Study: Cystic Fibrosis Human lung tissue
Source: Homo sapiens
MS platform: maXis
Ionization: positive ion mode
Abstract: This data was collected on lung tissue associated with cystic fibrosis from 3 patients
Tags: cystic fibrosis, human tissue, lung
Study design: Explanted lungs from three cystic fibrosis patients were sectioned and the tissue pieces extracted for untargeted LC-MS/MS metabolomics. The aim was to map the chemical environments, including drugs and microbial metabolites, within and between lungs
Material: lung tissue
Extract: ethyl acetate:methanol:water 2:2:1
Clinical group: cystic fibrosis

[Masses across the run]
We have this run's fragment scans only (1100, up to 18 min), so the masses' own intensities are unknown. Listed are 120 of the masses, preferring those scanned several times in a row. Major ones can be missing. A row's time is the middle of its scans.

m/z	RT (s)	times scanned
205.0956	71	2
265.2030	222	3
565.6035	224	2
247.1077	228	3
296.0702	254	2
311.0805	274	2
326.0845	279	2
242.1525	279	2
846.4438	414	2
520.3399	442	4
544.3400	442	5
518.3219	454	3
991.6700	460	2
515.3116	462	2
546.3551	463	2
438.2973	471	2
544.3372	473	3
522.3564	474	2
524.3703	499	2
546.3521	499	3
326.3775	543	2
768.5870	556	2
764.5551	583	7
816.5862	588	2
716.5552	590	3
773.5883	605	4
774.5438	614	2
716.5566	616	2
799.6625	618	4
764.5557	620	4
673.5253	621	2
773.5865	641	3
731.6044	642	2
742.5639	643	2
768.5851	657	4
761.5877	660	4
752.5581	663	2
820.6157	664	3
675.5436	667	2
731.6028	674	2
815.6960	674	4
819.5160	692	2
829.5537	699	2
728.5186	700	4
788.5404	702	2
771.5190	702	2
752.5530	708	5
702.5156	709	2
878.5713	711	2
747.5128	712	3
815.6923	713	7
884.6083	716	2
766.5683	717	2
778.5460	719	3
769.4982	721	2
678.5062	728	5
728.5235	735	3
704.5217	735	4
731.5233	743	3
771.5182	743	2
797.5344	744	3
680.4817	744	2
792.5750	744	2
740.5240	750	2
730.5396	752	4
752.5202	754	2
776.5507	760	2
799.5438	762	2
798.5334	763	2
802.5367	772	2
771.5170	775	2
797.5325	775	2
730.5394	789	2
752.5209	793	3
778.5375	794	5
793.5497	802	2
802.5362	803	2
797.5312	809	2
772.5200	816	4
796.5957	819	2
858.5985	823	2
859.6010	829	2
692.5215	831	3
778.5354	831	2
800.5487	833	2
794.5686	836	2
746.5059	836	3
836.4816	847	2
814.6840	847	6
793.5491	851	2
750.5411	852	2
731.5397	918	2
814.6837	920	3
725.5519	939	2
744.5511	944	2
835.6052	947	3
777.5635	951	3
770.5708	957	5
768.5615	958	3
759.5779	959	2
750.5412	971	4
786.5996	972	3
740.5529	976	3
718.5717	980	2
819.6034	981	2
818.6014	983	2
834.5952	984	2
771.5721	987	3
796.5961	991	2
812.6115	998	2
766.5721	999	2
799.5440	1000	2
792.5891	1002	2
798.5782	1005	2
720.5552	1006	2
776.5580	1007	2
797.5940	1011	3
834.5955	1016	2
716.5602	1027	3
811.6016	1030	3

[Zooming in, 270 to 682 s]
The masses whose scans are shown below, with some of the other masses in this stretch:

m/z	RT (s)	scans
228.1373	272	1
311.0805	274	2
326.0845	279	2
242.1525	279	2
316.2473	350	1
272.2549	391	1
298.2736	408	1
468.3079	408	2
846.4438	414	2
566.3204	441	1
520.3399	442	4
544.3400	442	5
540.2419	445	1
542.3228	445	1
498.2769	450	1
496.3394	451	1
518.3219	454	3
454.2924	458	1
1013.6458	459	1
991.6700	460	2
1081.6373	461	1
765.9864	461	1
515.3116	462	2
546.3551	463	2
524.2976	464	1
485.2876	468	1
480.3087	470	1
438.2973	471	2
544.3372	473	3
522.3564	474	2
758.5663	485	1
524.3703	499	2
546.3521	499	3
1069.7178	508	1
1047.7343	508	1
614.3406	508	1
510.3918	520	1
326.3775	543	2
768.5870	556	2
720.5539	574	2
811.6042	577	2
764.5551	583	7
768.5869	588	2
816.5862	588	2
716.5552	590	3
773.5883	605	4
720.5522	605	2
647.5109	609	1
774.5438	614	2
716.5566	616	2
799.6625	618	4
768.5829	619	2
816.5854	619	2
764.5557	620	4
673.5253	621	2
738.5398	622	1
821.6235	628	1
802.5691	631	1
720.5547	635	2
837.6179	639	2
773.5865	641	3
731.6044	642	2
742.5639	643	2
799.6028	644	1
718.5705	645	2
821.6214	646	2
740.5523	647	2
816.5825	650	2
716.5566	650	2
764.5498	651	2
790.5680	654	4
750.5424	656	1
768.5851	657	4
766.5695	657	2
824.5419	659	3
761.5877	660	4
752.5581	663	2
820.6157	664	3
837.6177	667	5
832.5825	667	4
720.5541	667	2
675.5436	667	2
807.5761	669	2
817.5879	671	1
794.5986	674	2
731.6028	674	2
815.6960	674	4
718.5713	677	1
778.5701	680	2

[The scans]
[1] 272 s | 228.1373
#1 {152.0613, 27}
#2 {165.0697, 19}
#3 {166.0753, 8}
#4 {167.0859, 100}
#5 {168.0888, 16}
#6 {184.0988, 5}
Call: Ion formula C15H18NO+; adduct and structure open.
Annotated peaks:
- 167.0859 C13H11+ (loss of C2H7NO)
- 165.0697 C13H9+

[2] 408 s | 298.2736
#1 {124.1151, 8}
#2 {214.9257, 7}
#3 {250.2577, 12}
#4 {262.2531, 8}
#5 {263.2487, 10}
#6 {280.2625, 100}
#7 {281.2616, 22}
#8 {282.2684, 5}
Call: Precursor loses H2O to 280.2625. Ranked ion formulas (unconfirmed): C18H36NO2+ 0.83. If right, neutral C18H35NO2, [M+H]+. Under C18H36NO2+: fragment formulas: 280.2625 C18H34NO+, 262.2531 C18H32N+.

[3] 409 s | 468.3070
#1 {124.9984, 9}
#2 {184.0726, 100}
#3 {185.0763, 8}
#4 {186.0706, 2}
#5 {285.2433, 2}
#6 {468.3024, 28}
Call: Ion formula C22H47NO7P+; adduct and structure open. Class: Glycerophospholipids.

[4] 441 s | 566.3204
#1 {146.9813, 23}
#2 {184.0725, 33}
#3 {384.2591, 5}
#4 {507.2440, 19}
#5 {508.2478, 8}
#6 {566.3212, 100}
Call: Ion formula C28H50NNaO7P+; adduct and structure open. Class: Glycerophospholipids.
Annotated peaks:
- 566.3212 C28H50NNaO7P+ (precursor)
- 507.2440 C25H41NaO7P+ (loss of C3H9N)

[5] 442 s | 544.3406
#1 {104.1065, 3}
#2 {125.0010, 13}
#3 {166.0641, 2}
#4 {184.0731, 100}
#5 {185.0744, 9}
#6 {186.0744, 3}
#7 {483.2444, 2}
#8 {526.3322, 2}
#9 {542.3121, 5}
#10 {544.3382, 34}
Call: lysophosphatidylcholine; LPC 20:4; C28H50NO7P; [M+H]+.

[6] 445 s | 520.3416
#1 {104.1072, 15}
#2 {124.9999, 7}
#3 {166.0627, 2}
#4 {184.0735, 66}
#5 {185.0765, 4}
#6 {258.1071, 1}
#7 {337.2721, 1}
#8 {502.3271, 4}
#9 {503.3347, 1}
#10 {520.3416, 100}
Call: lysophosphatidylcholine; LPC 18:2; C26H50NO7P; [M+H]+. Double-bond position and branching are not determined.
Annotated peaks:
- 520.3416 C26H51NO7P+ (precursor)
- 502.3271 C26H49NO6P+ (loss of H2O)
- 104.1072 C5H14NO+

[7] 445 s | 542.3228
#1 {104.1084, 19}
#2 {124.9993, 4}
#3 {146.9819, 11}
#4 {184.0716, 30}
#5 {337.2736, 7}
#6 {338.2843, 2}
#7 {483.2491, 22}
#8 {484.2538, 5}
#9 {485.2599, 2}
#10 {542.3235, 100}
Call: Appears at about the same time as scan 6, and together they fit one molecule, C26H50NO7P, as [M+H]+ there and [M+Na]+ here. The ion is then C26H50NNaO7P+.
Annotated peaks:
- 542.3235 C26H50NNaO7P+ (precursor)
- 483.2491 C23H41NaO7P+ (loss of C3H9N)

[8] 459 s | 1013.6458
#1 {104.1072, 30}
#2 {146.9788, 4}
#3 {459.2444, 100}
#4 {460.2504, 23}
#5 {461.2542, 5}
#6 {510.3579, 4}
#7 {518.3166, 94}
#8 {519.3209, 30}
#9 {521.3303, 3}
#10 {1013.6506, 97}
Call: Ion formula C48H100N2NaO14P2+; adduct and structure open.

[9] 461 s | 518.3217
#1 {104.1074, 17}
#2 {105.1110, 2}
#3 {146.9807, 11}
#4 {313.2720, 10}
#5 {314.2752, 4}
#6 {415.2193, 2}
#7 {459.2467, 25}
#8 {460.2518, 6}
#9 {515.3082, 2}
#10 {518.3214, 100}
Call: Ion formula C24H50NNaO7P+; adduct and structure open.
Annotated peaks:
- 518.3214 C24H50NNaO7P+ (precursor)
- 459.2467 C21H41NaO7P+ (loss of C3H9N)
- 415.2193 C19H37NaO6P+
- 313.2720 C19H37O3+
- 104.1074 C5H14NO+

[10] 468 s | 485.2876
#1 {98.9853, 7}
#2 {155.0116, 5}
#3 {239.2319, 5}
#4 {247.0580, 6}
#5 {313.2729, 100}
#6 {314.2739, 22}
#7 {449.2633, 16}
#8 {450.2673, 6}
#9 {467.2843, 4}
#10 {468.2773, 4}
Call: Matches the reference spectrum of LPG 16:0: C22H45O9P, ion [M+H]+. Class: lysophosphatidylglycerol.
Annotated peaks:
- 449.2633 C22H42O7P+ (loss of 2 H2O)
- 313.2729 C19H37O3+

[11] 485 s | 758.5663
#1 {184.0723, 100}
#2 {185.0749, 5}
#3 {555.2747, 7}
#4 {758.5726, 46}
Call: Likely formula C42H80NO8P ([M+H]+, ion C42H81NO8P+).

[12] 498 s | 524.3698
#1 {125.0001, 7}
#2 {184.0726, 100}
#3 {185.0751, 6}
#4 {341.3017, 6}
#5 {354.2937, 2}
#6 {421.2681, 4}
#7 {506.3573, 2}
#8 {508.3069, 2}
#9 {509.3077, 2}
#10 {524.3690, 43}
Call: Ion formula C26H55NO7P+; adduct and structure open. Class: Glycerophospholipids.

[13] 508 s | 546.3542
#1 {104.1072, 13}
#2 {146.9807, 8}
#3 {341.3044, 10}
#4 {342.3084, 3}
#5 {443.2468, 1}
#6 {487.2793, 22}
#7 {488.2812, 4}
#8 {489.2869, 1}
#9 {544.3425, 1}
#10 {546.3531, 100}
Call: C26H54NO7P, seen as [M+Na]+: LPC 18:0.
Annotated peaks:
- 546.3531 C26H54NNaO7P+ (precursor)
- 487.2793 C23H45NaO7P+ (loss of C3H9N)
- 341.3044 C21H41O3+
- 104.1072 C5H14NO+

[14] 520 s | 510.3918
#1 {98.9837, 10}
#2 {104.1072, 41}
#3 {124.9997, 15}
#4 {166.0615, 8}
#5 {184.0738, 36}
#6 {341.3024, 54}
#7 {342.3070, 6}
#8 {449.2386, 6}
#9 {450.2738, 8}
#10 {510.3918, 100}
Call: Likely formula C26H56NO6P ([M+H]+, ion C26H57NO6P+). Class: Glycerophospholipids.
Annotated peaks:
- 510.3918 C26H57NO6P+ (precursor)
- 341.3024 C21H41O3+
- 166.0615 C5H13NO3P+
- 104.1072 C5H14NO+
- 98.9837 H4O4P+

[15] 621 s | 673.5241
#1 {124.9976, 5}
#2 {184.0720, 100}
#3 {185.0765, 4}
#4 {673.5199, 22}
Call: Likely formula C37H73N2O6P ([M+H]+, ion C37H74N2O6P+). Class: Sphingolipids.

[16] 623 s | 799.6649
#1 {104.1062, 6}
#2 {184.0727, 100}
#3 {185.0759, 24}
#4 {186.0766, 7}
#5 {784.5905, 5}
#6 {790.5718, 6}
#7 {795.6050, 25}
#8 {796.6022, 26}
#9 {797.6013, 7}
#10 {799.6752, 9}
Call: Probably SM 41:2;O2, C46H91N2O6P, as [M+H]+.
Annotated peaks:
- 799.6752 C46H92N2O6P+ (precursor)
- 104.1062 C5H14NO+

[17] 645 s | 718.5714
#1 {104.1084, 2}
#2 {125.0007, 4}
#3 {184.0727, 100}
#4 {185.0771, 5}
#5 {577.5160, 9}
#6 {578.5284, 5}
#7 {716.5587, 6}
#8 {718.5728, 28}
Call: Level 3: PC O-32:1 | C40H80NO7P | [M+H]+.
Annotated peaks:
- 718.5728 C40H81NO7P+ (precursor)
- 578.5284 C33H73NO4P+
- 577.5160 C37H69O4+

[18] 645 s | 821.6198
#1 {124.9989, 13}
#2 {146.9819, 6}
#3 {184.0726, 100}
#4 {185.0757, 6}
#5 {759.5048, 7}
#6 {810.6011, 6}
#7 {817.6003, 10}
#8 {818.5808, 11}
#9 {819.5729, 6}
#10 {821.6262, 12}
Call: Tentatively the lipid SM 42:6;O3 (C47H85N2O7P, [M+H]+). This scan alone may not settle the call.

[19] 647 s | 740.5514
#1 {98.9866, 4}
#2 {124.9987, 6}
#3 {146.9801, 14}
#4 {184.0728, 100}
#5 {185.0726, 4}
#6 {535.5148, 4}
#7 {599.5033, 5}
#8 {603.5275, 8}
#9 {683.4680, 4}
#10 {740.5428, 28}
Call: Comes out with scan 17, and together they fit one molecule, C40H80NO7P, as [M+H]+ there and [M+Na]+ here. Going by this scan only: Ranked ion formulas (unconfirmed): C40H80NNaO7P+ 0.22.

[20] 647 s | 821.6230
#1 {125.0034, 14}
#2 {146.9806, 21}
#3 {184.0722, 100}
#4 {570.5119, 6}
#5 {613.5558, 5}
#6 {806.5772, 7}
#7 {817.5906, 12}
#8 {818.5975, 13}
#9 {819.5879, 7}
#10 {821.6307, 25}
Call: Tentatively the lipid SM 42:6;O3 (C47H85N2O7P, [M+H]+). This scan alone may not settle the call.

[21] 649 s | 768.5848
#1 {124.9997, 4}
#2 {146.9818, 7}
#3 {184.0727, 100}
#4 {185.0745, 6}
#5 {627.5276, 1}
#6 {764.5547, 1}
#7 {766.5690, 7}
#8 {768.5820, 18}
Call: Ion formula C44H83NO7P+; adduct and structure open. Class: Glycerophospholipids.

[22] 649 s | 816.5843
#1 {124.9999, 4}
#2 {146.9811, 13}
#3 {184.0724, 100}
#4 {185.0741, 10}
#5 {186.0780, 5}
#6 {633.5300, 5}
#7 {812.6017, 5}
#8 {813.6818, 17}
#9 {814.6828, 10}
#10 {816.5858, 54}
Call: Tentative composition C46H84NNaO7P+. This scan alone may not settle the call.

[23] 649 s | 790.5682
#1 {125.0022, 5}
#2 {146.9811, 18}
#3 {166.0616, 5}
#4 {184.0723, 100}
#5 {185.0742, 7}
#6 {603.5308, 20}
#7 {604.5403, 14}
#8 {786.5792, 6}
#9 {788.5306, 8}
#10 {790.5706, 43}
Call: Probably PC O-38:7, C46H80NO7P, as [M+H]+. This scan alone may not settle the call.
Annotated peaks:
- 790.5706 C46H81NO7P+ (precursor)
- 166.0616 C5H13NO3P+

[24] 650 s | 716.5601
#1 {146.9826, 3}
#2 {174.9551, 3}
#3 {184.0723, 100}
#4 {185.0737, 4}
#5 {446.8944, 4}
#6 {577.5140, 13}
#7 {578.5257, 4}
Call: Likely formula C40H78NO7P ([M+H]+, ion C40H79NO7P+).

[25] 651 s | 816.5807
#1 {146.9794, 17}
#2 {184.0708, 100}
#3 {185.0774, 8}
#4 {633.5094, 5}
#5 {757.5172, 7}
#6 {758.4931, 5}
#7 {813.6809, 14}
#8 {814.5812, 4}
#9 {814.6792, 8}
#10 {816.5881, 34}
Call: Tentative composition C46H84NNaO7P+. This scan alone may not settle the call.
Annotated peaks:
- 816.5881 C46H84NNaO7P+ (precursor)
- 757.5172 C43H75NaO7P+ (loss of C3H9N)

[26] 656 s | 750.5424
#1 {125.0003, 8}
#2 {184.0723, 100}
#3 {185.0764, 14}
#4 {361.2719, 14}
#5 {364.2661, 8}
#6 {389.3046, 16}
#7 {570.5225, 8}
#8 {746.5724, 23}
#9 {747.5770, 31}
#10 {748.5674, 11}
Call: Tentative composition C43H77NO7P+. Class: Glycerophospholipids.
Annotated peaks:
- 570.5225 C38H68NO2+
- 389.3046 C25H41O3+
- 364.2661 C25H34NO+
- 361.2719 C23H37O3+

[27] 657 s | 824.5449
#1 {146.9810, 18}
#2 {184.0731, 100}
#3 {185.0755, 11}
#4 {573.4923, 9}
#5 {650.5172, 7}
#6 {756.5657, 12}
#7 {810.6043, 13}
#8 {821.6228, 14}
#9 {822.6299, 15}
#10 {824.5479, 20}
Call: Tentative composition C45H79NO10P+.

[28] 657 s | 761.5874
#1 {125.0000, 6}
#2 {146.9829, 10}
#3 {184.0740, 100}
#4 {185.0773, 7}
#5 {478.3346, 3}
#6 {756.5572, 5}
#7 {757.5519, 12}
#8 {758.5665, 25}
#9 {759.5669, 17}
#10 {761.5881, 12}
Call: Tentatively the lipid PC 34:1 (C42H82NO8P, [M+H]+). What was isolated is the M+1 isotope of that ion.

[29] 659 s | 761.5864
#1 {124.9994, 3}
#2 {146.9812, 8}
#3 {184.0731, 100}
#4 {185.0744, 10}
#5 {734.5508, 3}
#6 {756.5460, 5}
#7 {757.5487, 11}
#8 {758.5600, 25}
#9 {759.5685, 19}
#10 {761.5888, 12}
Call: Probably PC 34:1, C42H82NO8P, as [M+H]+. What was isolated is the M+1 isotope of that ion.

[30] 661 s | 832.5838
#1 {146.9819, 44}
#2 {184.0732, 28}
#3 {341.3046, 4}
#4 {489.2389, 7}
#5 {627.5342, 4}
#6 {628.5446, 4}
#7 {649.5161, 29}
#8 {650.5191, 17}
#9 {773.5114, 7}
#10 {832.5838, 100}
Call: Tentative composition C46H84NNaO8P+. Class: Glycerophospholipids.
Annotated peaks:
- 832.5838 C46H84NNaO8P+ (precursor)
- 773.5114 C43H75NaO8P+ (loss of C3H9N)
- 489.2389 C25H39NaO6P+
- 341.3046 C21H41O3+

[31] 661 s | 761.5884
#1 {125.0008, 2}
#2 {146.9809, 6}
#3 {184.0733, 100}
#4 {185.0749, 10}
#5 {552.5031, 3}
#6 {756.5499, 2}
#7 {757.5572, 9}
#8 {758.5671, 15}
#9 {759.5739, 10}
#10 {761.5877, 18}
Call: Probably PC 34:1, C42H82NO8P, as [M+H]+. What was isolated is the M+1 isotope of that ion.

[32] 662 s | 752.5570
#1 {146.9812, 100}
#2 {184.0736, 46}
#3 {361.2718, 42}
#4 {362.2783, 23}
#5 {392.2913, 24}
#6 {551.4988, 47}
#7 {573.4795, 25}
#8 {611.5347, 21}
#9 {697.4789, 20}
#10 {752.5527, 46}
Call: Tentative composition C43H79NO7P+.
Annotated peaks:
- 752.5527 C43H79NO7P+ (precursor)
- 392.2913 C20H43NO4P+
- 361.2718 C23H37O3+

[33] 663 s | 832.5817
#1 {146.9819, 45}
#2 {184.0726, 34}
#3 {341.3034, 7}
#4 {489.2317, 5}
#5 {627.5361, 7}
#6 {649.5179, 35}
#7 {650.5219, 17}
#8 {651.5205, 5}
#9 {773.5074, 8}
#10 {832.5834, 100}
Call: Tentative composition C46H84NNaO8P+.
Annotated peaks:
- 832.5834 C46H84NNaO8P+ (precursor)
- 773.5074 C43H75NaO8P+ (loss of C3H9N)
- 341.3034 C21H41O3+

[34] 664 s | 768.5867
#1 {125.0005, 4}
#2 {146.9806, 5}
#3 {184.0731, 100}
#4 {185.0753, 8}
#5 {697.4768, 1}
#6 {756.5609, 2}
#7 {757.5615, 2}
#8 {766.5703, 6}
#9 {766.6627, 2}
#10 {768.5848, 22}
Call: Ion formula C44H83NO7P+; adduct and structure open.

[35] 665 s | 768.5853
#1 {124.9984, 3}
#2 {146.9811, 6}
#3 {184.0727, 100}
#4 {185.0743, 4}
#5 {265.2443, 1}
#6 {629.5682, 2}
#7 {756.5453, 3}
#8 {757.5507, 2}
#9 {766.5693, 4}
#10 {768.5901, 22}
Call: Ion formula C44H83NO7P+; adduct and structure open. Class: Glycerophospholipids.

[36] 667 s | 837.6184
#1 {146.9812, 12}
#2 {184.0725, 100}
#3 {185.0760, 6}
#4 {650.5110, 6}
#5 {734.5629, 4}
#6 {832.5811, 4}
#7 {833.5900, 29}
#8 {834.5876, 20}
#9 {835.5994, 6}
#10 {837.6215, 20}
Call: Tentative composition C47H86N2O8P+.
Annotated peaks:
- 650.5110 C35H73NO7P+

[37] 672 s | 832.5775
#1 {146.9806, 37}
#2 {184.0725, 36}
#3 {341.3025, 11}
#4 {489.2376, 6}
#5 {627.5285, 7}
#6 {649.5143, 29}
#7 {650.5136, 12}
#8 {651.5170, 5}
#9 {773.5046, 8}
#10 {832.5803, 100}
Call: Tentative composition C46H84NNaO8P+.
Annotated peaks:
- 832.5803 C46H84NNaO8P+ (precursor)
- 773.5046 C43H75NaO8P+ (loss of C3H9N)
- 489.2376 C25H39NaO6P+
- 341.3025 C21H41O3+

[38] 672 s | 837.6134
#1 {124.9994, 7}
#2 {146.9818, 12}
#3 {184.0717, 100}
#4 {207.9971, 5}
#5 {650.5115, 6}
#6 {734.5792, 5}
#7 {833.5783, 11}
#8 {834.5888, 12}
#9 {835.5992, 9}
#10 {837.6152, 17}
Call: Tentative composition C47H86N2O8P+. This scan alone may not settle the call.
Annotated peaks:
- 837.6152 C47H86N2O8P+ (precursor)
- 650.5115 C35H73NO7P+

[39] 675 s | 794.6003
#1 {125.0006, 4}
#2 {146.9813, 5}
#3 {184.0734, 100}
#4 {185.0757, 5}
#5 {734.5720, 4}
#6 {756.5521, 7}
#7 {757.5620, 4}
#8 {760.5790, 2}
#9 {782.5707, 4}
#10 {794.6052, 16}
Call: Likely formula C46H84NO7P ([M+H]+, ion C46H85NO7P+). Class: Glycerophospholipids. This scan alone may not settle the call.

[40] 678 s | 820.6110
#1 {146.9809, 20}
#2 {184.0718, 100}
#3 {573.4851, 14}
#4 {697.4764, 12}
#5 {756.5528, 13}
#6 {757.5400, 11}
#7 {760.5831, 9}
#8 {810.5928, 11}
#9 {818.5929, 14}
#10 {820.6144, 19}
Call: Tentative composition C46H88NNaO7P+. This ion alone may not settle the call.

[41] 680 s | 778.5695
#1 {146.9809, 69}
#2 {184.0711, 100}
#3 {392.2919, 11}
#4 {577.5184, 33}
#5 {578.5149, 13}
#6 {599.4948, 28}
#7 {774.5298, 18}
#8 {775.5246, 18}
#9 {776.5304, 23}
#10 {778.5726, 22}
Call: Tentative composition C43H82NNaO7P+. This scan alone may not settle the call.

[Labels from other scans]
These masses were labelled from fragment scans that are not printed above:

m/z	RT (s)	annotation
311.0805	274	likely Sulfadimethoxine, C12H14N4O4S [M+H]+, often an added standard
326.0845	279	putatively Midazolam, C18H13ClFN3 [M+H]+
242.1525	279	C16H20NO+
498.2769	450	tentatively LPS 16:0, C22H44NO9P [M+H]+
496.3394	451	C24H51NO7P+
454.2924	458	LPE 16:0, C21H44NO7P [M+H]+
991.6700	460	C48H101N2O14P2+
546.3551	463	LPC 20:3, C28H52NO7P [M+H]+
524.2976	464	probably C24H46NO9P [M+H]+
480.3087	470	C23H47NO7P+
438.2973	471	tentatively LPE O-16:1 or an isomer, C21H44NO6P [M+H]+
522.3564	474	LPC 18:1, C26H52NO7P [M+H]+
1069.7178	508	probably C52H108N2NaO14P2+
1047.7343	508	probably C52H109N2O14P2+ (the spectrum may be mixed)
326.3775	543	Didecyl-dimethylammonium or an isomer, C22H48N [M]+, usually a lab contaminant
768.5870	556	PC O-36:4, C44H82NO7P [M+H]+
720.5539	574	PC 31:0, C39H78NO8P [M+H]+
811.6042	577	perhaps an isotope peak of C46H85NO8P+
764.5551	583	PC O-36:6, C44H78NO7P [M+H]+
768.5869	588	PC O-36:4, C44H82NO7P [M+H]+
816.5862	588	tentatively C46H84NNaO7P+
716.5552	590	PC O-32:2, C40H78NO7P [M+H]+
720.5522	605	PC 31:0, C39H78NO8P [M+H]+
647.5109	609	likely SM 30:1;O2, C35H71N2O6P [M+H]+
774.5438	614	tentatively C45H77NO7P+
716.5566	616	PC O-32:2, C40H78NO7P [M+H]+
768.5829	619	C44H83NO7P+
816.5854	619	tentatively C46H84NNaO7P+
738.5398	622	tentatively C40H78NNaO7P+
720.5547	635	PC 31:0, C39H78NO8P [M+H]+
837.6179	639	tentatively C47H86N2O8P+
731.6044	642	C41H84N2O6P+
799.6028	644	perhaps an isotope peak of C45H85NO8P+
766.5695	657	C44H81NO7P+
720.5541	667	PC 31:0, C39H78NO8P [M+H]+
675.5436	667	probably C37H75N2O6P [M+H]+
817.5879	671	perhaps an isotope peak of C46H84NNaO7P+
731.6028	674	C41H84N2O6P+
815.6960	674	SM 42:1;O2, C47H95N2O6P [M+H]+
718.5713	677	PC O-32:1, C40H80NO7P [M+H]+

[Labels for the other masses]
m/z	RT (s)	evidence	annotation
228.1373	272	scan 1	C15H18NO+
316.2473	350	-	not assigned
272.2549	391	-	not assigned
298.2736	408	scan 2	not assigned
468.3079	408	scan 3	C22H47NO7P+
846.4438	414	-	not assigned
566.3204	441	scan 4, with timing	probably [M+Na]+ of the molecule that gives 544.3400 (LPC 20:4)
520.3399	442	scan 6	LPC 18:2, C26H50NO7P [M+H]+
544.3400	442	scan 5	LPC 20:4, C28H50NO7P [M+H]+
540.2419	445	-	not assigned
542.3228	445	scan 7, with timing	probably [M+Na]+ of the molecule that gives 520.3399 (LPC 18:2)
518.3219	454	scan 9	C24H50NNaO7P+
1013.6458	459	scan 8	probably C48H100N2NaO14P2+
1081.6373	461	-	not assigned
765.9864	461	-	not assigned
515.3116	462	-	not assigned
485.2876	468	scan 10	putatively LPG 16:0, C22H45O9P [M+H]+
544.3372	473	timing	probably [M+Na]+ of the molecule that gives 522.3564 (LPC 18:1)
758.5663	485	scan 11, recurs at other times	probably C42H80NO8P [M+H]+ (perhaps background, or a peak's tail)
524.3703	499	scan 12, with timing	probably [M+H]+ of the molecule that gives 546.3521 (putatively LPC 18:0)
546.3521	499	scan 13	putatively LPC 18:0, C26H54NO7P [M+Na]+
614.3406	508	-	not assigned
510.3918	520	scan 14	probably C26H56NO6P [M+H]+
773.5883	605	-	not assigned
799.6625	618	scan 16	likely SM 41:2;O2, C46H91N2O6P [M+H]+
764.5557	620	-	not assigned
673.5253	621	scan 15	probably C37H73N2O6P [M+H]+
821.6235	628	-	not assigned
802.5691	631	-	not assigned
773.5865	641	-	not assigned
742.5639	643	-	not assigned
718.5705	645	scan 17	PC O-32:1, C40H80NO7P [M+H]+
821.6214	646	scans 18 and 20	tentatively SM 42:6;O3, C47H85N2O7P [M+H]+
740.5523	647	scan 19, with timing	probably [M+Na]+ of the molecule that gives 718.5705 (PC O-32:1)
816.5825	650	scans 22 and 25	tentatively C46H84NNaO7P+
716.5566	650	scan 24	probably C40H78NO7P [M+H]+
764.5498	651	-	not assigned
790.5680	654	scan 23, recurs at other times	likely PC O-38:7, C46H80NO7P [M+H]+ (perhaps background, or a peak's tail)
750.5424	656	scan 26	tentatively C43H77NO7P+
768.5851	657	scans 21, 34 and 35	C44H83NO7P+
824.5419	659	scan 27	tentatively C45H79NO10P+
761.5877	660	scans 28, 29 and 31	perhaps an isotope peak of C42H83NO8P+
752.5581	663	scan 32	tentatively C43H79NO7P+
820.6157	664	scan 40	tentatively C46H88NNaO7P+
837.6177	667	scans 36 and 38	tentatively C47H86N2O8P+
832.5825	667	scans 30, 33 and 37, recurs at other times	tentatively C46H84NNaO8P+ (perhaps background, or a peak's tail)
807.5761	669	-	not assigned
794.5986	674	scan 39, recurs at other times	probably C46H84NO7P [M+H]+ (perhaps background, or a peak's tail)
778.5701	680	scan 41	tentatively C43H82NNaO7P+

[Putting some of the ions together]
- At 442 s, 2 masses probably come from one molecule, LPC 18:2 (C26H50NO7P): 520.3399 [M+H]+ and 542.3228 [M+Na]+.
- At 442 s, 2 masses probably come from one molecule, LPC 20:4 (C28H50NO7P): 544.3400 [M+H]+ and 566.3204 [M+Na]+.
- At 474 s, 2 masses probably come from one molecule, LPC 18:1 (C26H52NO7P): 522.3564 [M+H]+ and 544.3372 [M+Na]+.
- At 499 s, 2 masses probably come from one molecule, putatively LPC 18:0 (C26H54NO7P): 546.3521 [M+Na]+ and 524.3703 [M+H]+.
- At 645 s, 2 masses probably come from one molecule, PC O-32:1 (C40H80NO7P): 718.5705 [M+H]+ and 740.5523 [M+Na]+.